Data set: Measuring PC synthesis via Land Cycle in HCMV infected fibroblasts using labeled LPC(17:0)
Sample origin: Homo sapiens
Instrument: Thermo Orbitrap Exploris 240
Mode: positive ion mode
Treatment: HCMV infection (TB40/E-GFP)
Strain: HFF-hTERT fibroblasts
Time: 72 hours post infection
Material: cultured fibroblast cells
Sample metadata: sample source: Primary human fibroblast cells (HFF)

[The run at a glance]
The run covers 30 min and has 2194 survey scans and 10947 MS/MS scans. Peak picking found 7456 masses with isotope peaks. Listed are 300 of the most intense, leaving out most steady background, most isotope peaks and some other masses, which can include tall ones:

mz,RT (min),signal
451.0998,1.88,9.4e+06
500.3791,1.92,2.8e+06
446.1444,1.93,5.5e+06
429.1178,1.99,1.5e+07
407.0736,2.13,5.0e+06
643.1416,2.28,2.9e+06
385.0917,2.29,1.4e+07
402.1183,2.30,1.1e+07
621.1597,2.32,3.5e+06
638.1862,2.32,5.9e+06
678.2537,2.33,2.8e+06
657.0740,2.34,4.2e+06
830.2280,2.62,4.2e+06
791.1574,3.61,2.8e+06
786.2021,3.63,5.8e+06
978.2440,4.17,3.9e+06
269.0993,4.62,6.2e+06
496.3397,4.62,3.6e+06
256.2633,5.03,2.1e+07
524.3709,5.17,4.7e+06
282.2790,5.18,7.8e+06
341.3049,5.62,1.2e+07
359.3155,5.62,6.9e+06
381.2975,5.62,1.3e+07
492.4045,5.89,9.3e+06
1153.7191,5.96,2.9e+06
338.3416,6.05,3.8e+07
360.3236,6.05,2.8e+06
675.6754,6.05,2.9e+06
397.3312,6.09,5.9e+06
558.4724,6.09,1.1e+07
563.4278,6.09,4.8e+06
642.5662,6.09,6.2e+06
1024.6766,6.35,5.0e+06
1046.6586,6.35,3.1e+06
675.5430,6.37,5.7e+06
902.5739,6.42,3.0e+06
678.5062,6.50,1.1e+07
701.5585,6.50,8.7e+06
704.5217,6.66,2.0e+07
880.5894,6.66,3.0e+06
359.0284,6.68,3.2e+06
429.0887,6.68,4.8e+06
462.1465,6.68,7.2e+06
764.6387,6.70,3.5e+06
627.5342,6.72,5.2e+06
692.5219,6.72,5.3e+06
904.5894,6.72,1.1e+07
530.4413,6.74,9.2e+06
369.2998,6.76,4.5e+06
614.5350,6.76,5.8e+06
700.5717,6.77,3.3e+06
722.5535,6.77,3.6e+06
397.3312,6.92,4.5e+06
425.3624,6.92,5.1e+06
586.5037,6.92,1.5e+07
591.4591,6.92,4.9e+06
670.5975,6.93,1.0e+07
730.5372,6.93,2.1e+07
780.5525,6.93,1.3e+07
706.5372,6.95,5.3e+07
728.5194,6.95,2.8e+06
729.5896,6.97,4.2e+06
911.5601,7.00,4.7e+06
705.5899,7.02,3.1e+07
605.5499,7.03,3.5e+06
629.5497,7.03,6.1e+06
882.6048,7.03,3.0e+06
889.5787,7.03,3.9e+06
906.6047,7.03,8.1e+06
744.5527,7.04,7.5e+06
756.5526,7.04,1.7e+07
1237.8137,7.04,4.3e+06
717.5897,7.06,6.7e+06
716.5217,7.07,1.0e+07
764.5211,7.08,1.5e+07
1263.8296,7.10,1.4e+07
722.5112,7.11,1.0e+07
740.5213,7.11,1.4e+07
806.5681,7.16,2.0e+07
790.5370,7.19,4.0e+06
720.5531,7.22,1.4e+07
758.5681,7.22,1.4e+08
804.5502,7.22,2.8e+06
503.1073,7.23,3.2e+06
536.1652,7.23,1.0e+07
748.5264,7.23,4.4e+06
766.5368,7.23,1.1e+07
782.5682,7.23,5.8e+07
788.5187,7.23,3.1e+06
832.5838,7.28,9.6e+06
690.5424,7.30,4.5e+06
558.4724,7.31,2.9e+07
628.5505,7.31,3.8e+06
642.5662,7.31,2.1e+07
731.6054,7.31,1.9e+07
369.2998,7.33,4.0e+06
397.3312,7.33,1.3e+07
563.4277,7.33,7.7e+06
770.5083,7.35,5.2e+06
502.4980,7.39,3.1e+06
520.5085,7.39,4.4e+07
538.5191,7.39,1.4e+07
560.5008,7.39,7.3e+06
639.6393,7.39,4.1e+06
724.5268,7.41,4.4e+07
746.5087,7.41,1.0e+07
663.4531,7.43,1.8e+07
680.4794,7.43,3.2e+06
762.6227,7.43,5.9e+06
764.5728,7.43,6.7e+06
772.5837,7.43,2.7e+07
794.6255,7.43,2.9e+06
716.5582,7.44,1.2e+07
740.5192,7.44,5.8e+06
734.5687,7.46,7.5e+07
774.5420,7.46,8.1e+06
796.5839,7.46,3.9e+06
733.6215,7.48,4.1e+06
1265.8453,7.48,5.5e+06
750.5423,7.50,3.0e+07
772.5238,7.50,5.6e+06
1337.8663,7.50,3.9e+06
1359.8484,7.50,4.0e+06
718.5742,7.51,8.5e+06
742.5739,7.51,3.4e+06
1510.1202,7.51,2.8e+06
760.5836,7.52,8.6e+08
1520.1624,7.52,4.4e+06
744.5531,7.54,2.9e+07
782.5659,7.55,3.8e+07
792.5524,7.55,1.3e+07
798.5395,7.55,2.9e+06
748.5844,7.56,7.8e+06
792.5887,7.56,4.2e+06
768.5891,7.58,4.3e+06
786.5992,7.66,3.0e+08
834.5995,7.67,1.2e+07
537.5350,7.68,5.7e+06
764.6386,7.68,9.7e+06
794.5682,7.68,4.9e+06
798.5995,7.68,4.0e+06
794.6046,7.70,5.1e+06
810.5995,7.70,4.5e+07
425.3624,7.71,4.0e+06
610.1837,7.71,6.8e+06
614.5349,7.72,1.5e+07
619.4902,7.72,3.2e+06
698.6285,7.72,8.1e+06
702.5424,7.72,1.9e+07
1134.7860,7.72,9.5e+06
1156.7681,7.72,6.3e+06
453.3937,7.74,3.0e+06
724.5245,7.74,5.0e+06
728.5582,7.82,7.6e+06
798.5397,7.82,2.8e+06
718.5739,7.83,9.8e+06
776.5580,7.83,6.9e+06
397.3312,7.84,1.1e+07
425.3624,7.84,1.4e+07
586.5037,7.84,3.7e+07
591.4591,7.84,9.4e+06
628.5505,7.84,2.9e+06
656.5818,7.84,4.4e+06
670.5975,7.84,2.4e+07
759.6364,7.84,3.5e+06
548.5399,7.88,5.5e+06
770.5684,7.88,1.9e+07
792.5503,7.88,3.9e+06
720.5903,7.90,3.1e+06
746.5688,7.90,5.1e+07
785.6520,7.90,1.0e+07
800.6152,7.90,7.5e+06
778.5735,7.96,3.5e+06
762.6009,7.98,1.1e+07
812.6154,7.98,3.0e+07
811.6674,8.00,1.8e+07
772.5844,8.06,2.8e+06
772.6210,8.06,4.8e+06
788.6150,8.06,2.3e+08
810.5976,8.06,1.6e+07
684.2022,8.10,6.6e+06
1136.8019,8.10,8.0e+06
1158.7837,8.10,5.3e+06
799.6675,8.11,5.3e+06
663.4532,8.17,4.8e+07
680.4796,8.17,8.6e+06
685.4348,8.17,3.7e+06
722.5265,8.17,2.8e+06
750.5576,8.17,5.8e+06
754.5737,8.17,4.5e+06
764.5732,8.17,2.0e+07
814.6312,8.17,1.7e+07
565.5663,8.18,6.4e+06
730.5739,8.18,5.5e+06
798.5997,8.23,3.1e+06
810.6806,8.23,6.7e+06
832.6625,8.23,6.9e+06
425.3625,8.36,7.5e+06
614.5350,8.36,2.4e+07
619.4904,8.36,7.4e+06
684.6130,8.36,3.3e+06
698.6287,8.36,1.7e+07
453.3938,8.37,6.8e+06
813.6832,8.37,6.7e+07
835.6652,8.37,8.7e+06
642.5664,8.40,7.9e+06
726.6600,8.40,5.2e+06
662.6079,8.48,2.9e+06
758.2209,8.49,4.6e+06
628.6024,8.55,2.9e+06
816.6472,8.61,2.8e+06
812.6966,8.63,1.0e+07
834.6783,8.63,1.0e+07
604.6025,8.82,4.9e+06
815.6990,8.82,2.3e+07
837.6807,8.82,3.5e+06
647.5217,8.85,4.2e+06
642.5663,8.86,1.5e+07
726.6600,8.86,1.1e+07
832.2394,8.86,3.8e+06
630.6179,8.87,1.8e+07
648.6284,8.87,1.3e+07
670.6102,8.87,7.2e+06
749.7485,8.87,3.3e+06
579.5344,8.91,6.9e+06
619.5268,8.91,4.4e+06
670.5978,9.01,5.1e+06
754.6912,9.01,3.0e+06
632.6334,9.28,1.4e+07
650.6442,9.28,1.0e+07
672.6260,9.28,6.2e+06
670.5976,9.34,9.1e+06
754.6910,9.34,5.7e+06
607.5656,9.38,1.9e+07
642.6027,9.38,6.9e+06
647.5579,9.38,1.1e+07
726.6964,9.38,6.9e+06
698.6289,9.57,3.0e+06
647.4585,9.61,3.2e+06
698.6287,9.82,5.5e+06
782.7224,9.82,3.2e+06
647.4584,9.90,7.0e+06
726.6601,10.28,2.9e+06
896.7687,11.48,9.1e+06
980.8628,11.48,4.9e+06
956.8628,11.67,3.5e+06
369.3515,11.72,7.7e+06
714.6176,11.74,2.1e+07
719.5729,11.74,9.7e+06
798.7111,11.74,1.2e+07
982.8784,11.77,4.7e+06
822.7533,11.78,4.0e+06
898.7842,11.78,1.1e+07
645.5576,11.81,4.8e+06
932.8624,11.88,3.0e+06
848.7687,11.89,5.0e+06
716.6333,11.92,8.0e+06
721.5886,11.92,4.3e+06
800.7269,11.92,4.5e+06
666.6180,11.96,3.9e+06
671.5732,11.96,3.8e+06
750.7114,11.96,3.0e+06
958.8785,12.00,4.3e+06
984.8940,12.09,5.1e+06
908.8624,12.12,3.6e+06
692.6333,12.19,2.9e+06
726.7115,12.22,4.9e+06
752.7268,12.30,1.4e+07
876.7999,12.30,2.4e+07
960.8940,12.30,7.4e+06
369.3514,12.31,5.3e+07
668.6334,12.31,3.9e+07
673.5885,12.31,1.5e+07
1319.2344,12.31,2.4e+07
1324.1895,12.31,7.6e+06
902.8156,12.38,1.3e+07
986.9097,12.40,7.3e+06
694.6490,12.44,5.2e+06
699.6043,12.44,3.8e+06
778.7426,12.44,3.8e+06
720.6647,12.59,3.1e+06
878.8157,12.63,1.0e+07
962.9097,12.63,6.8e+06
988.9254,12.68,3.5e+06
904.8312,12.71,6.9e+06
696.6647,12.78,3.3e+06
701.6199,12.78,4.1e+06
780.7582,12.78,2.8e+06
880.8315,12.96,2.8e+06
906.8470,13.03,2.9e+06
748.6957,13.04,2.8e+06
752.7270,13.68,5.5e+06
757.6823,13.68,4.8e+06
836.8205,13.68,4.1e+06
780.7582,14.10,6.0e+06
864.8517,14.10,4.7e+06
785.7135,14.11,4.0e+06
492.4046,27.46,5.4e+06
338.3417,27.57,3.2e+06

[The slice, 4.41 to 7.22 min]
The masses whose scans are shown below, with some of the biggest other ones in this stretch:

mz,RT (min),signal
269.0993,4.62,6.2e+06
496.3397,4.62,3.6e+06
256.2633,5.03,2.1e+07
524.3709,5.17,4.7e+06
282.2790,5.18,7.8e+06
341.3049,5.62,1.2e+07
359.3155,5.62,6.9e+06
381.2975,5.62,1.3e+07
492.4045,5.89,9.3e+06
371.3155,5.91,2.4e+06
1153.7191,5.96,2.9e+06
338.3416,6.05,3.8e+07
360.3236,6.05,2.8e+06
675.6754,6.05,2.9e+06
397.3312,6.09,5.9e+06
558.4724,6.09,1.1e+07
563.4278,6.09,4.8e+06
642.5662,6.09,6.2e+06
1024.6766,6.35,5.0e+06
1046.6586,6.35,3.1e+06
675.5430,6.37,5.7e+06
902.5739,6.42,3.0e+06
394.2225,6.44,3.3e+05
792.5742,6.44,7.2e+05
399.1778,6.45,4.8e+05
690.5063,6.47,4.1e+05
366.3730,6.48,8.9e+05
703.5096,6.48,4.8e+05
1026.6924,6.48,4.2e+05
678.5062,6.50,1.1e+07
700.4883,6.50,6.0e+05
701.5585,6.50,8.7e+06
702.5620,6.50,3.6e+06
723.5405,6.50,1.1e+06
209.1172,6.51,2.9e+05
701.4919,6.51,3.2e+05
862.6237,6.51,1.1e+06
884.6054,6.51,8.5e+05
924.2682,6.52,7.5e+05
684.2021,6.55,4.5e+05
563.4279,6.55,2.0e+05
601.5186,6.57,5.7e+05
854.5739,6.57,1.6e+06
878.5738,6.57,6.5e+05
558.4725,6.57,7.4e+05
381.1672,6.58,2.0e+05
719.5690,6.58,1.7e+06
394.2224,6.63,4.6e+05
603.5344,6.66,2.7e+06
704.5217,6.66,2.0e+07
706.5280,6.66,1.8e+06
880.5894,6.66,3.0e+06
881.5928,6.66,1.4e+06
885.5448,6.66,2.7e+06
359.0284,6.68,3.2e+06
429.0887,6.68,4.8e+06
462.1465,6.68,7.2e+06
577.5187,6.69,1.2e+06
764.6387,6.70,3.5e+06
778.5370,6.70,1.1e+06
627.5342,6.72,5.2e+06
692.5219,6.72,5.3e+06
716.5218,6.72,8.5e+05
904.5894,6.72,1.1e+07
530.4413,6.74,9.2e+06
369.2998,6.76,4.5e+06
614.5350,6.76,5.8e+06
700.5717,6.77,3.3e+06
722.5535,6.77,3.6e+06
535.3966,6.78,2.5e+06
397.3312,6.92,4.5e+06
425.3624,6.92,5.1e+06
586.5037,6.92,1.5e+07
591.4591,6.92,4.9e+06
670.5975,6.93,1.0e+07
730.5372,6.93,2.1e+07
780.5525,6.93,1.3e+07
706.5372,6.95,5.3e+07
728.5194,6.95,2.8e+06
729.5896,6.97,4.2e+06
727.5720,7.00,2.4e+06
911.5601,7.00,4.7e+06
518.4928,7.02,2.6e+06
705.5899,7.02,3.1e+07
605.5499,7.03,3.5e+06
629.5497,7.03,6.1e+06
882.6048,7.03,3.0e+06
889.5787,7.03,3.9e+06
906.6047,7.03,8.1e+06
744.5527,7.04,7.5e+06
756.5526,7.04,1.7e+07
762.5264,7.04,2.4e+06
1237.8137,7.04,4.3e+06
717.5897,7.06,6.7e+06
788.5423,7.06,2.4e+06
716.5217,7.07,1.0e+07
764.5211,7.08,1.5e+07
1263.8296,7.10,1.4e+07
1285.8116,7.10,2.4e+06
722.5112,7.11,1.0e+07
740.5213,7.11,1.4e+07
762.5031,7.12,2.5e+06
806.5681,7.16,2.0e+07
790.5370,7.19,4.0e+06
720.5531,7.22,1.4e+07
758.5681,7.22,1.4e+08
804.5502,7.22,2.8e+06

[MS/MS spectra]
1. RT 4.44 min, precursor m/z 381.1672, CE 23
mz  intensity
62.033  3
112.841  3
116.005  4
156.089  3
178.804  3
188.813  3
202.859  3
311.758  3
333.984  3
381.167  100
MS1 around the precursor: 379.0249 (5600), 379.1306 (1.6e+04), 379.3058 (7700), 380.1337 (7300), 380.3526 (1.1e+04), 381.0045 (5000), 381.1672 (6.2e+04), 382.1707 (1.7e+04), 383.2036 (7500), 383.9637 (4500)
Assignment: Ion formula probably C21H26NaO5+. This ion alone may not settle the call.

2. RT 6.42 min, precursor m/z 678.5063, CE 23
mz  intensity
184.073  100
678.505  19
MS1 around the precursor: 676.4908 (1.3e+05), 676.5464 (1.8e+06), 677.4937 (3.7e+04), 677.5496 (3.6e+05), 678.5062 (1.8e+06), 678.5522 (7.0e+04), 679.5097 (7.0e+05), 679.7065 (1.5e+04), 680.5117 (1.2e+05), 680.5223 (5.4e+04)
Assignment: [M+H]+ of PC 28:0, C36H72NO8P. Estimated probability 0.95.
Assigned peaks:
184.073 C5H15NO4P+
678.505 C36H73NO8P+ (precursor)

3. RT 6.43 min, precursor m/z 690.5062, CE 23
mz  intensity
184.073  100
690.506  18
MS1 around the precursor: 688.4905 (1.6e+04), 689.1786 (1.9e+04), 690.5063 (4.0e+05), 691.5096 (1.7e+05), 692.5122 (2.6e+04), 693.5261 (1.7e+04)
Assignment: C37H73NO8P+; most likely C37H72NO8P as [M+H]+. No structure assigned. Estimated probability 0.88. Class: Glycerophospholipids.
Assigned peaks:
184.073 C5H15NO4P+
690.506 C37H73NO8P+ (precursor)

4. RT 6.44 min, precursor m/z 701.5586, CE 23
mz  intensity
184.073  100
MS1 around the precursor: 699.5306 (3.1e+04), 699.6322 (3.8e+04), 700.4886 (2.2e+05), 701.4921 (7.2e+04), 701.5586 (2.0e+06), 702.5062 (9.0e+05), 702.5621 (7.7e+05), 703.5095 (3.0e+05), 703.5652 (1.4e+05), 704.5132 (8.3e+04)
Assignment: Probably SM 34:2;O2, C39H77N2O6P, as [M+H]+. Estimated probability 0.88.
Assigned peaks:
184.073 C5H15NO4P+

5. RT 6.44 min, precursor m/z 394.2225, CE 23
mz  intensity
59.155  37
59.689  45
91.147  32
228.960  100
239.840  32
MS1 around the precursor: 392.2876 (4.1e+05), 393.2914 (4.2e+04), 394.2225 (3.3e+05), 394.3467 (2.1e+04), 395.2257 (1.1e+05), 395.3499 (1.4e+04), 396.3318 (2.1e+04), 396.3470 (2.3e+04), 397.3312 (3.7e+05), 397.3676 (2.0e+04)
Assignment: Ion formula probably C21H32NO6+. A better scan would help confirm this.

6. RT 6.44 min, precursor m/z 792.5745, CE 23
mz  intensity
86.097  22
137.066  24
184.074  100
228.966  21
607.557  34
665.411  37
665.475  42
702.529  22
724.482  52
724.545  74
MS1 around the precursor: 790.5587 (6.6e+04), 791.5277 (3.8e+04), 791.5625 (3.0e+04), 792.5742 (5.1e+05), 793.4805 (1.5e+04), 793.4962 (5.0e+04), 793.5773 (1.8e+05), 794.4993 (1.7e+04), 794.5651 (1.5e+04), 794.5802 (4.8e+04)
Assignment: [M+H]+ of PS 36:0, C42H82NO10P.

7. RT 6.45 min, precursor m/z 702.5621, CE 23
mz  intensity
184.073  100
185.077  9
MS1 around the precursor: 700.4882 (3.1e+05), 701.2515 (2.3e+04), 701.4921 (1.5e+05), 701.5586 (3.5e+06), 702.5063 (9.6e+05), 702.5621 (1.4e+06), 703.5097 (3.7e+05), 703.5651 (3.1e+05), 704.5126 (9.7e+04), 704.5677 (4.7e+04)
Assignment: Probably SM 34:2;O2, C39H77N2O6P, as [M+H]+. What was isolated is the M+1 isotope of that ion. Estimated probability 0.85.

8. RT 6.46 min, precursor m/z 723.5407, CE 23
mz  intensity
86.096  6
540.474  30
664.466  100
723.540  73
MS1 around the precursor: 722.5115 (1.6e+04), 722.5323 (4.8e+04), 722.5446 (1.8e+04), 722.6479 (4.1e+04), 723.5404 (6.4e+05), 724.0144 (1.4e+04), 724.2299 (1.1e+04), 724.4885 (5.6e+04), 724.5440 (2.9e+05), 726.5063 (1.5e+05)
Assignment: Comes out with scan 4, and together they fit one molecule, C39H77N2O6P, as [M+H]+ there and [M+Na]+ here. Tentatively the lipid SM 34:2;O2 (C39H77N2O6P, [M+Na]+). Estimated probability 0.55.
Assigned peaks:
86.096 C5H12N+
540.474 C34H63NNaO2+
664.466 C36H68NNaO6P+ (C3H9N lost)
723.540 C39H77N2NaO6P+ (precursor)

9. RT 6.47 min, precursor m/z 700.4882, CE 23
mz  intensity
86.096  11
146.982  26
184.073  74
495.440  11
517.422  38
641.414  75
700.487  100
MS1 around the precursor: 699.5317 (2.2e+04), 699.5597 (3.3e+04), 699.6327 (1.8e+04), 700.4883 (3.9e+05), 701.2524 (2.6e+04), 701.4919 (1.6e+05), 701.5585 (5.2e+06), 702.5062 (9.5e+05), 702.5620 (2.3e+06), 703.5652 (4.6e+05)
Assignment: Appears at about the same time as scan 2, and the two masses fit one molecule, C36H72NO8P, as [M+H]+ there and [M+Na]+ here. That would make the ion C36H72NNaO8P+.
Assigned peaks:
86.096 C5H12N+
146.982 C2H5NaO4P+
495.440 C31H59O4+
517.422 C31H58NaO4+
641.414 C33H63NaO8P+ (C3H9N lost)
700.487 C36H72NNaO8P+ (precursor)

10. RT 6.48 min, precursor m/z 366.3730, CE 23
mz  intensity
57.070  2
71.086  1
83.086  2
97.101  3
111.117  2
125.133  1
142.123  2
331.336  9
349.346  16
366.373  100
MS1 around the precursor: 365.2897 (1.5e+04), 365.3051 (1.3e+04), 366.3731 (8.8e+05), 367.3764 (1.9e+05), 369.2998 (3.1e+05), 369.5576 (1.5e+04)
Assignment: Tentatively the lipid FA 24:1 amide (C24H47NO, [M+H]+). Estimated probability 0.52.
Assigned peaks:
57.070 C4H9+
71.086 C5H11+
83.086 C6H11+
97.101 C7H13+
111.117 C8H15+
125.133 C9H17+
142.123 C8H16NO+
331.336 C24H43+ (H2O + NH3 lost)
349.346 C24H45O+ (NH3 lost)
366.373 C24H48NO+ (precursor)

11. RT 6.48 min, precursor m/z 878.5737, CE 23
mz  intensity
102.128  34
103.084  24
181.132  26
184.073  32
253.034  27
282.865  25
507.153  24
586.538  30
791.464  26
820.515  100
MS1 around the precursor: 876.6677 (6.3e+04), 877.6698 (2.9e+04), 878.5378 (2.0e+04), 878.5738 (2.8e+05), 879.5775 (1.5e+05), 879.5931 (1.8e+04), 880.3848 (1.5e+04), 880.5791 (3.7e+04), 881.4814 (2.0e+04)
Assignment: Ion formula probably C45H85NO13P+. A better scan would help confirm this.

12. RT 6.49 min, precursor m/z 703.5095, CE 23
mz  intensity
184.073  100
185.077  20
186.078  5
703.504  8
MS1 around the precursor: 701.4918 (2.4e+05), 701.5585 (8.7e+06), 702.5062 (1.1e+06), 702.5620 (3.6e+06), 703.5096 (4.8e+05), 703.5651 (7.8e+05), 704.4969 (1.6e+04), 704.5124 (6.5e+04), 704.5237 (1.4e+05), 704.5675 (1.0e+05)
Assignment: [M+H]+ of PC 30:2, C38H72NO8P. What was isolated is the M+1 isotope of that ion. Estimated probability 0.93. The spectrum may be mixed.

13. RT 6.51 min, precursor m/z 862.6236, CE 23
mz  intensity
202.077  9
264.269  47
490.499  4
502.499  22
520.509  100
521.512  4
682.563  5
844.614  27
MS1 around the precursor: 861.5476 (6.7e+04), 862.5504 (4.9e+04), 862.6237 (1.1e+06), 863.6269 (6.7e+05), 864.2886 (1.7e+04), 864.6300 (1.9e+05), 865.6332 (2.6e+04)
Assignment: Lipid Hex2Cer 18:1;O2/16:0 (C46H87NO13, [M+H]+), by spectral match. Belongs to dihexosylceramide.
Assigned peaks:
264.269 C18H34N+
490.499 C33H64NO+
502.499 C34H64NO+
520.509 C34H66NO2+
682.563 C40H76NO7+

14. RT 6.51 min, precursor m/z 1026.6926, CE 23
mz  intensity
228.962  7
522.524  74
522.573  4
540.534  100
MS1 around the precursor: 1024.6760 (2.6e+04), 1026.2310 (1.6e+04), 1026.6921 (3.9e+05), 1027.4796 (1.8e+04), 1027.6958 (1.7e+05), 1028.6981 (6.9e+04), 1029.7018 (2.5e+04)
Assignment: Composition C52H100NO18+; not identified further. Some main peaks are unassigned, so the spectrum may be mixed.

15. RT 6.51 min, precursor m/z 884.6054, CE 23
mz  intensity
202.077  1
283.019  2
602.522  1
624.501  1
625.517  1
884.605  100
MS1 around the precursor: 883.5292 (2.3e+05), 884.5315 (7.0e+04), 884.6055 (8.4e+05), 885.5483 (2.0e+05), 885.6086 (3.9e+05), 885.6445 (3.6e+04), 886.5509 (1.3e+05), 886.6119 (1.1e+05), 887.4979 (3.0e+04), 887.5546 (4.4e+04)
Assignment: Appears at about the same time as scan 13, and together they fit one molecule, C46H87NO13, as [M+H]+ there and [M+Na]+ here. So this ion is probably C46H87NNaO13+.

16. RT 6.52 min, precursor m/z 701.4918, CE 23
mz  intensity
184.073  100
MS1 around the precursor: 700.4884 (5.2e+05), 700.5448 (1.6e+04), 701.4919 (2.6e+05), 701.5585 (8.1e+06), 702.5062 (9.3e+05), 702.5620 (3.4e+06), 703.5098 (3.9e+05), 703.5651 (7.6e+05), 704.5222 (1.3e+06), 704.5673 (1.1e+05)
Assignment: Ion formula probably C36H72NNaO8P+. What was isolated is the M+1 isotope of that ion. Estimated probability 0.76. The spectrum may be mixed.

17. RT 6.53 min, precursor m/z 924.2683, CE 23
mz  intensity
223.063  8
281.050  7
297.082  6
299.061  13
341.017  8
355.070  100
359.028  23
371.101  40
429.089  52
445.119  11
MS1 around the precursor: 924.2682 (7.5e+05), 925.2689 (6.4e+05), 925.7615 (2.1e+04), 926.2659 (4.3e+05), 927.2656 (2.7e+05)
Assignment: Reads as siloxane background ion. Estimated probability 0.95.

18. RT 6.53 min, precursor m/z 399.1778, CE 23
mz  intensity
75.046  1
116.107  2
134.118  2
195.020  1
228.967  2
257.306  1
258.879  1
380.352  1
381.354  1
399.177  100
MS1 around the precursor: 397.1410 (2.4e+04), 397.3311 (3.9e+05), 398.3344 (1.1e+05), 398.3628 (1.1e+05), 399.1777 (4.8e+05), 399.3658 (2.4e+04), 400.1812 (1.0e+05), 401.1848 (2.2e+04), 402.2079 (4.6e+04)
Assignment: Ion formula probably C21H28NaO6+. This ion alone may not settle the call.

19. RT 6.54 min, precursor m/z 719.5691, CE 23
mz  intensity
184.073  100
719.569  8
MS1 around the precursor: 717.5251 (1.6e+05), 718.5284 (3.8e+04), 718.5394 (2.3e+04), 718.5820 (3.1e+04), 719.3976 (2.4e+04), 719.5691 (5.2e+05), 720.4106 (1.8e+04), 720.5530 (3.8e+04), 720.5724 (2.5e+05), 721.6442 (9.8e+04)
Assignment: C39H80N2O7P+; most likely C39H79N2O7P as [M+H]+. No structure assigned. Estimated probability 0.81.
Assigned peaks:
184.073 C5H15NO4P+
719.569 C39H80N2O7P+ (precursor)

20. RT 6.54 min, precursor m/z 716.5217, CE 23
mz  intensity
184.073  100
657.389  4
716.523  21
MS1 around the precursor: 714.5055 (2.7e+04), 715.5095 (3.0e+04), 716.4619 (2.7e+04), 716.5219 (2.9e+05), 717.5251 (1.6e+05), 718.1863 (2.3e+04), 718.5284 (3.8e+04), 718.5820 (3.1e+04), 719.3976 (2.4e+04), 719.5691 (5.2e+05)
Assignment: Composition C39H75NO8P+; not identified further. Estimated probability 0.96. Class: Glycerophospholipids.
Assigned peaks:
184.073 C5H15NO4P+
716.523 C39H75NO8P+ (precursor)

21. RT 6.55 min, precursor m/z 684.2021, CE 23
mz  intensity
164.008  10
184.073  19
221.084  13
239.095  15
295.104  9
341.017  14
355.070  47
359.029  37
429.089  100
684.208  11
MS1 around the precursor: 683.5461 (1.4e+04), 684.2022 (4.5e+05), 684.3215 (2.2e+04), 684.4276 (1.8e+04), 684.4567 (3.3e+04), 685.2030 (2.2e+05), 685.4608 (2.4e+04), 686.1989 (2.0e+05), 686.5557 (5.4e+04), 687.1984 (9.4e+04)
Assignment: Reads as siloxane background ion. Estimated probability 0.95.

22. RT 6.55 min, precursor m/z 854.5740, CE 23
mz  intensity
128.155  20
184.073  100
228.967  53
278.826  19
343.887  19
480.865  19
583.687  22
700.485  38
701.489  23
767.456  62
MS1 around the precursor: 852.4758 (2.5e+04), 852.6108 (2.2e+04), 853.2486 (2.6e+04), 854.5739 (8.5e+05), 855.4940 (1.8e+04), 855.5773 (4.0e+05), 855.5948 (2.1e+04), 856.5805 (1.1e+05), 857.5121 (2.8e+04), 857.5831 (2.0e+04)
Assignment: Ion formula probably C43H85NO13P+. This ion alone may not settle the call.

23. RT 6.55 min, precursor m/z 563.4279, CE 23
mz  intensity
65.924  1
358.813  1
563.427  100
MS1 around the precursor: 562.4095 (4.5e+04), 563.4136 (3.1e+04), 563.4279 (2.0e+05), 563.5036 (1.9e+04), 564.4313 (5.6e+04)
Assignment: Ion formula probably C32H60NaO6+. This ion alone may not settle the call.

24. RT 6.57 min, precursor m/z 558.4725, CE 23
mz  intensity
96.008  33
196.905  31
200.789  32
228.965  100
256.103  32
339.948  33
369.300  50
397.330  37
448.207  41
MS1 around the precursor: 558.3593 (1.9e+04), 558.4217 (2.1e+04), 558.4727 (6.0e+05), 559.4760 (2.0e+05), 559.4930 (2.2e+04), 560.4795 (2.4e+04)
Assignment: Ion formula probably C32H64NO6+. Some main peaks are unassigned, so the spectrum may be mixed.

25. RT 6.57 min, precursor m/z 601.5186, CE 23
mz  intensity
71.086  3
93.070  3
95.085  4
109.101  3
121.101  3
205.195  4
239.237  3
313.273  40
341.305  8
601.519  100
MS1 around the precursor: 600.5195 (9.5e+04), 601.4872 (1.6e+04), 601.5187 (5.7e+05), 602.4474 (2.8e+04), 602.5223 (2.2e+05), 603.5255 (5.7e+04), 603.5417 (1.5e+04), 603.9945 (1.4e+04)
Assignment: Ion formula probably C39H69O4+. Estimated probability 0.84.
Assigned peaks:
71.086 C5H11+
93.070 C7H9+
95.085 C7H11+
109.101 C8H13+
121.101 C9H13+
205.195 C15H25+
239.237 C16H31O+
313.273 C19H37O3+
341.305 C21H41O3+
601.519 C39H69O4+ (precursor)

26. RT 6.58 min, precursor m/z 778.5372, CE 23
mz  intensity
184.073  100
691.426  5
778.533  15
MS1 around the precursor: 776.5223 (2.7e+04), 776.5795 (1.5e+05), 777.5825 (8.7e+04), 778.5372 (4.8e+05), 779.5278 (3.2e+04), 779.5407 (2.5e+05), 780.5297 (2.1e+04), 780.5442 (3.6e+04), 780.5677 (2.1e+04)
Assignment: PC 36:6, C44H76NO8P, [M+H]+; phosphatidylcholine by its class-specific fragments. Only the total of carbons and double bonds is known.
Assigned peaks:
184.073 C5H15NO4P+
778.533 C44H77NO8P+ (precursor)

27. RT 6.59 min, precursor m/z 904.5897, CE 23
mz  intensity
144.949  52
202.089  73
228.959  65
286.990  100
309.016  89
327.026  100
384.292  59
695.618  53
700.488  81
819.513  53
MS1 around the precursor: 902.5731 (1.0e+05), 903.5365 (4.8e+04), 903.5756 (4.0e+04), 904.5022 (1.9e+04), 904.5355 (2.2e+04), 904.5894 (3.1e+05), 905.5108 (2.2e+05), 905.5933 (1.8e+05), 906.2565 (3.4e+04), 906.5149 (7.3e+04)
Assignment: Ion formula probably C47H87NO13P+.

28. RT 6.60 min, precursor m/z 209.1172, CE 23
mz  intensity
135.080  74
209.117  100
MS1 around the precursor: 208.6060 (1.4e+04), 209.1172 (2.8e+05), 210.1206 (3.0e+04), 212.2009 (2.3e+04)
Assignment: Composition C12H17O3+; not identified further. Estimated probability 0.97.
Assigned peaks:
135.080 C9H11O+ (C3H6O2 lost)
209.117 C12H17O3+ (precursor)

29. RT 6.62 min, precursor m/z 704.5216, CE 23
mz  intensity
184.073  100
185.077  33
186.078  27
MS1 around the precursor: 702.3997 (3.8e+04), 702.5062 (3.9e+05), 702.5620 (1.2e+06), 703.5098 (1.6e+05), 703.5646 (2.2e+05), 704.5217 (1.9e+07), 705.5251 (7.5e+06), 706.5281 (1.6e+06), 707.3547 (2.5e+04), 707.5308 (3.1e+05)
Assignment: [M+H]+ of PC 30:1, C38H74NO8P (rule-based lipid annotation).
Assigned peaks:
184.073 C5H15NO4P+

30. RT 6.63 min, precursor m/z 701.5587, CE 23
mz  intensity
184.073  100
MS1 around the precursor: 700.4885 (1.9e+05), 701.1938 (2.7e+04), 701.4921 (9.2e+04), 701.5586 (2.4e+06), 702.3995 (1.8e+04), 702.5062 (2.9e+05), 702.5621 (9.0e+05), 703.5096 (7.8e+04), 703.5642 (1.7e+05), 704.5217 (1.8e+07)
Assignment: [M+H]+ of SM 34:2;O2, C39H77N2O6P. Estimated probability 0.97.
Assigned peaks:
184.073 C5H15NO4P+

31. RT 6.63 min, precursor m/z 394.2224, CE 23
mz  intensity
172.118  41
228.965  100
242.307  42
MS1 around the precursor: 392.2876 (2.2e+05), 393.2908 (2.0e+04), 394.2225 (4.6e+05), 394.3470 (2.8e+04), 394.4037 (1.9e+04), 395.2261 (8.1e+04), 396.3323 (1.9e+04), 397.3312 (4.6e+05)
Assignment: Ion formula probably C21H32NO6+. A better scan would help confirm this.

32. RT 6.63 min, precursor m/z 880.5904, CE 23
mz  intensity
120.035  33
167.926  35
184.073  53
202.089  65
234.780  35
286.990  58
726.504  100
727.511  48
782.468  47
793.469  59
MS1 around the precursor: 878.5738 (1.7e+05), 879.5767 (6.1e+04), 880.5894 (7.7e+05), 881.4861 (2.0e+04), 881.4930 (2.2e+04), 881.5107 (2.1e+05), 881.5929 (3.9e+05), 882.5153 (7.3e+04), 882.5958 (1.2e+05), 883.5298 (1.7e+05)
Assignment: Ion formula probably C45H87NO13P+.

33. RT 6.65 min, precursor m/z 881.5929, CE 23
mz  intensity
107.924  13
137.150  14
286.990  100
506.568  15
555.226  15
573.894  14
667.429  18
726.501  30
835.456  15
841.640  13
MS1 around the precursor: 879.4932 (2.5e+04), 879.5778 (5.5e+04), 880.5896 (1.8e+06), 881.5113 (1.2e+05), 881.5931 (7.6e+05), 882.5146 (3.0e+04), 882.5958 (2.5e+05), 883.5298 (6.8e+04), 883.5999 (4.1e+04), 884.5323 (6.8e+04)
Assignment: Ion formula probably C45H87NO13P+. What was isolated is the M+1 isotope of that ion.

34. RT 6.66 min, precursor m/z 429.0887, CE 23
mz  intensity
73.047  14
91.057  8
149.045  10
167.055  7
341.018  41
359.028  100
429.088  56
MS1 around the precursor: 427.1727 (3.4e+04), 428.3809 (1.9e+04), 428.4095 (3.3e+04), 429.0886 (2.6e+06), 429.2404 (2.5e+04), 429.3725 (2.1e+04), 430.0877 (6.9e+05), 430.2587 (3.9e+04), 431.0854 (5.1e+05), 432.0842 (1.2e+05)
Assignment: Reads as siloxane background ion. Estimated probability 0.95.

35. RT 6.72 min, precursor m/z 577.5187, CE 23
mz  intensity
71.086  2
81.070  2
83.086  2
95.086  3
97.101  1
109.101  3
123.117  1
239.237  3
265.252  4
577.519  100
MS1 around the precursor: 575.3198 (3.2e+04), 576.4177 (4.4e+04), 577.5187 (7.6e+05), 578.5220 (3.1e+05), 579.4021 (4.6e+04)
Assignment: Composition C37H69O4+; not identified further. Estimated probability 1.00. Class: Glycerolipids.
Assigned peaks:
71.086 C5H11+
81.070 C6H9+
83.086 C6H11+
95.086 C7H11+
97.101 C7H13+
109.101 C8H13+
123.117 C9H15+
239.237 C16H31O+
265.252 C18H33O+
577.519 C37H69O4+ (precursor)

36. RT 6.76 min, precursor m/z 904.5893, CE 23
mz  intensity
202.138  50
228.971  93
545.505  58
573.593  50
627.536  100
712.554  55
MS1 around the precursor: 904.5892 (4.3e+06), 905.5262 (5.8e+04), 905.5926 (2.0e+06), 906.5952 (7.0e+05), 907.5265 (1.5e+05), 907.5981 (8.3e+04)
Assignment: PI 38:4, C47H83O13P, [M+NH4]+; phosphatidylinositol by its class-specific fragments. Sum composition; the individual chains are not resolved.
Assigned peaks:
545.505 C33H70O3P+
627.536 C41H71O4+
712.554 C45H77O4P+•

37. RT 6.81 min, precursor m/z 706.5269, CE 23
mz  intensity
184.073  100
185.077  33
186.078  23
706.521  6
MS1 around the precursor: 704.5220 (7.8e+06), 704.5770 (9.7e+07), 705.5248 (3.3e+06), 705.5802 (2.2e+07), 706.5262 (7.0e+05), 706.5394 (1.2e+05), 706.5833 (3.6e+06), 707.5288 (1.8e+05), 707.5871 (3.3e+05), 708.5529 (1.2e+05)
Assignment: Probably PE 33:1, C38H74NO8P, as [M+H]+. What was isolated is the M+2 isotope of that ion. Estimated probability 0.75. The spectrum may be mixed.

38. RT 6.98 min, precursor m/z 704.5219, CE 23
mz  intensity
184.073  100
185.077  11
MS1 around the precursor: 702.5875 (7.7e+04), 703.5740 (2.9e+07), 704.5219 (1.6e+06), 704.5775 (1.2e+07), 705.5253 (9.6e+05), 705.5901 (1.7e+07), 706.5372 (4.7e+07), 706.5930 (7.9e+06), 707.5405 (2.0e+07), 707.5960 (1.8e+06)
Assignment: C38H75NO8P+; most likely C38H74NO8P as [M+H]+. No structure assigned. Estimated probability 0.99. Class: Glycerophospholipids.
Assigned peaks:
184.073 C5H15NO4P+

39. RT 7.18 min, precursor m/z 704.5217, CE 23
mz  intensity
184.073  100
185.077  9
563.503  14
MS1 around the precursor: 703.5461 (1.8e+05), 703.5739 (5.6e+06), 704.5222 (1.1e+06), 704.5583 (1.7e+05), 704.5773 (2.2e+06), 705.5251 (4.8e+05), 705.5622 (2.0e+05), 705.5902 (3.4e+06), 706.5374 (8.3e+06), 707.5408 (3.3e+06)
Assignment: Composition C38H75NO8P+; not identified further. Estimated probability 0.98.
Assigned peaks:
184.073 C5H15NO4P+
563.503 C36H67O4+

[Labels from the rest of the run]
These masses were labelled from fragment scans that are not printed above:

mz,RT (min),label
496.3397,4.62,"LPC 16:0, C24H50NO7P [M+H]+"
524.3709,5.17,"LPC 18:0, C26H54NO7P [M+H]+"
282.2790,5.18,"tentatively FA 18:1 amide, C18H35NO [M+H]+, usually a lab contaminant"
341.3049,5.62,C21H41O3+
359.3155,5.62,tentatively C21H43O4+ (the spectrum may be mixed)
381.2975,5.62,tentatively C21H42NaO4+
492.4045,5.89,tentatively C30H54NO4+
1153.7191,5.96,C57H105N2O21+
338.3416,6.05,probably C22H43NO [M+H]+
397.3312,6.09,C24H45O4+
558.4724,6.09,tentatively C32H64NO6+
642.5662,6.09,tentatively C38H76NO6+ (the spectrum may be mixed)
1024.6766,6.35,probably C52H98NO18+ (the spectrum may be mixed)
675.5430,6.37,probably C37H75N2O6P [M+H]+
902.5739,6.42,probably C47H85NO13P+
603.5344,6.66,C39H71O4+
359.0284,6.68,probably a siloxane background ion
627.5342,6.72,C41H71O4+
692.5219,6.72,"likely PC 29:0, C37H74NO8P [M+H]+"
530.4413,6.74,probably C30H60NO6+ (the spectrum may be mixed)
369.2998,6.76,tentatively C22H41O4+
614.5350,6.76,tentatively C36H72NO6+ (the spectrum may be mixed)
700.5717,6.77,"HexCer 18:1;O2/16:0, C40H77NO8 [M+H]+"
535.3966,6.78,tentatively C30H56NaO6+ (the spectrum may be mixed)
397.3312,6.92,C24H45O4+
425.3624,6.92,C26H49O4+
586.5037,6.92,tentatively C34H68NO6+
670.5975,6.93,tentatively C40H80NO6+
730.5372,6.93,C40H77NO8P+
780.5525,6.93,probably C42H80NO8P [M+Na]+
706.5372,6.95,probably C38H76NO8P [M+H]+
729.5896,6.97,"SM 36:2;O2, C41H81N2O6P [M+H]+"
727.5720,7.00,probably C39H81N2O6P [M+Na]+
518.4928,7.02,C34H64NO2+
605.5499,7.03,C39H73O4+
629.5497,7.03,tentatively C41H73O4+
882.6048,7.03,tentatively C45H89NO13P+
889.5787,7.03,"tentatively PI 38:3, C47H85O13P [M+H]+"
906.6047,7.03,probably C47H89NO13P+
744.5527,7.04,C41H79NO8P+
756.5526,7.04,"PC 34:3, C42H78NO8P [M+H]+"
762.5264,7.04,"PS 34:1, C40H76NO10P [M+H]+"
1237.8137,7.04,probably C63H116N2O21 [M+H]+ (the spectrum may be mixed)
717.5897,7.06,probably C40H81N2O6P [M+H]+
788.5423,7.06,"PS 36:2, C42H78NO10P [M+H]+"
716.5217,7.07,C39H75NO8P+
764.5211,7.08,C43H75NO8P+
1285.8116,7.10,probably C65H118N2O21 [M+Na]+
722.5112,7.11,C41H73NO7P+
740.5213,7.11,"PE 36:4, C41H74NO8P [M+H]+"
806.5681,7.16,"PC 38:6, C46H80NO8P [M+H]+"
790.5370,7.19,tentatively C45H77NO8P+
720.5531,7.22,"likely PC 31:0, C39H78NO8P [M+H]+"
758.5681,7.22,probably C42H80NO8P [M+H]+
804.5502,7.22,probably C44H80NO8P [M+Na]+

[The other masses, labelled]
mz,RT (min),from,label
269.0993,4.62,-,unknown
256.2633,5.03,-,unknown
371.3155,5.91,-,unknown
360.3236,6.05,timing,probably [M+Na]+ of the molecule that gives 338.3416 (C22H43NO)
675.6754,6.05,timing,probably [2M+H]+ of the molecule that gives 338.3416 (C22H43NO)
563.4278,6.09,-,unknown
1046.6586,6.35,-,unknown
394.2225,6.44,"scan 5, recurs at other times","tentatively C21H32NO6+ (perhaps background, or a peak's tail)"
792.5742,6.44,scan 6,"likely PS 36:0, C42H82NO10P [M+H]+"
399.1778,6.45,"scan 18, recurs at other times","tentatively C21H28NaO6+ (perhaps background, or a peak's tail)"
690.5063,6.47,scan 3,probably C37H72NO8P [M+H]+
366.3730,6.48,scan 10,"tentatively FA 24:1 amide, C24H47NO [M+H]+, usually a lab contaminant"
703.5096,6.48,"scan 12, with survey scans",probably an isotope peak of 702.5062
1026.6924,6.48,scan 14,probably C52H100NO18+ (the spectrum may be mixed)
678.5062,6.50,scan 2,"PC 28:0, C36H72NO8P [M+H]+"
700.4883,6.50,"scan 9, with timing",probably [M+Na]+ of the molecule that gives 678.5062 (PC 28:0)
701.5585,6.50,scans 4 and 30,"likely SM 34:2;O2, C39H77N2O6P [M+H]+"
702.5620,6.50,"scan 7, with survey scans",probably an isotope peak of 701.5585
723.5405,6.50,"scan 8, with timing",probably [M+Na]+ of the molecule that gives 701.5585 (likely SM 34:2;O2)
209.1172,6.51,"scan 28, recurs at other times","C12H17O3+ (perhaps background, or a peak's tail)"
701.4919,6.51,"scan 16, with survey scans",probably an isotope peak of 700.4883
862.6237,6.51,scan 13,"putatively Hex2Cer 18:1;O2/16:0, C46H87NO13 [M+H]+"
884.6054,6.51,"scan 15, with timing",probably [M+Na]+ of the molecule that gives 862.6237 (putatively Hex2Cer 18:1;O2/16:0)
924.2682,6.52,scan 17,probably a siloxane background ion
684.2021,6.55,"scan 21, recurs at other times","probably a siloxane background ion (perhaps background, or a peak's tail)"
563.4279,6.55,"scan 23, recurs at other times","tentatively C32H60NaO6+ (perhaps background, or a peak's tail)"
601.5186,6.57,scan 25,tentatively C39H69O4+
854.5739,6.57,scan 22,tentatively C43H85NO13P+
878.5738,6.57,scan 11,tentatively C45H85NO13P+
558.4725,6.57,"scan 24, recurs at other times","tentatively C32H64NO6+ (the spectrum may be mixed) (perhaps background, or a peak's tail)"
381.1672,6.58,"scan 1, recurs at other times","tentatively C21H26NaO5+ (perhaps background, or a peak's tail)"
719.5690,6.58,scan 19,probably C39H79N2O7P [M+H]+
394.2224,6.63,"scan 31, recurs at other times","tentatively C21H32NO6+ (perhaps background, or a peak's tail)"
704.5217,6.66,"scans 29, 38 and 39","PC 30:1, C38H74NO8P [M+H]+"
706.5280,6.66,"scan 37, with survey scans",probably an isotope peak of 704.5217
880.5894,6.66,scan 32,tentatively C45H87NO13P+
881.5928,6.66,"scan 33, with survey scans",probably an isotope peak of 880.5894
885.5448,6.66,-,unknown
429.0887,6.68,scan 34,probably a siloxane background ion
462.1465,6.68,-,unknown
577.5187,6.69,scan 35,C37H69O4+
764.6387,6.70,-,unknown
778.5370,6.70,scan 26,"PC 36:6, C44H76NO8P [M+H]+"
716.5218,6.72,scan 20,C39H75NO8P+
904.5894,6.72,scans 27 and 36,"PI 38:4, C47H83O13P [M+NH4]+"
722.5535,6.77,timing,probably [M+Na]+ of the molecule that gives 700.5717 (HexCer 18:1;O2/16:0)
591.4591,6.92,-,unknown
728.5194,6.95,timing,probably [M+Na]+ of the molecule that gives 706.5372 (C38H76NO8P)
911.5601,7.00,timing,probably [M+Na]+ of the molecule that gives 889.5787 (tentatively PI 38:3)
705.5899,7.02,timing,probably [M+H]+ of the molecule that gives 727.5720 (C39H81N2O6P)
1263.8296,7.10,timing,probably [M+H]+ of the molecule that gives 1285.8116 (C65H118N2O21)
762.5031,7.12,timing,probably [M+Na]+ of the molecule that gives 740.5213 (PE 36:4)

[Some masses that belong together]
- At 6.05 min, 3 masses probably come from one molecule, C22H43NO: 338.3416 [M+H]+, 360.3236 [M+Na]+ and 675.6754 [2M+H]+.
- At 6.50 min, 2 masses probably come from one molecule, PC 28:0 (C36H72NO8P): 678.5062 [M+H]+ and 700.4883 [M+Na]+.
- At 6.50 min, 2 masses probably come from one molecule, likely SM 34:2;O2 (C39H77N2O6P): 701.5585 [M+H]+ and 723.5405 [M+Na]+.
- At 6.51 min, 2 masses probably come from one molecule, putatively Hex2Cer 18:1;O2/16:0 (C46H87NO13): 862.6237 [M+H]+ and 884.6054 [M+Na]+.
- At 6.77 min, 2 masses probably come from one molecule, HexCer 18:1;O2/16:0 (C40H77NO8): 700.5717 [M+H]+ and 722.5535 [M+Na]+.
- At 6.95 min, 2 masses probably come from one molecule, C38H76NO8P: 706.5372 [M+H]+ and 728.5194 [M+Na]+.
- At 7.00 min, 2 masses probably come from one molecule, C39H81N2O6P: 727.5720 [M+Na]+ and 705.5899 [M+H]+.
- At 7.03 min, 2 masses probably come from one molecule, tentatively PI 38:3 (C47H85O13P): 889.5787 [M+H]+ and 911.5601 [M+Na]+.
- At 7.10 min, 2 masses probably come from one molecule, C65H118N2O21: 1285.8116 [M+Na]+ and 1263.8296 [M+H]+.
- At 7.11 min, 2 masses probably come from one molecule, PE 36:4 (C41H74NO8P): 740.5213 [M+H]+ and 762.5031 [M+Na]+.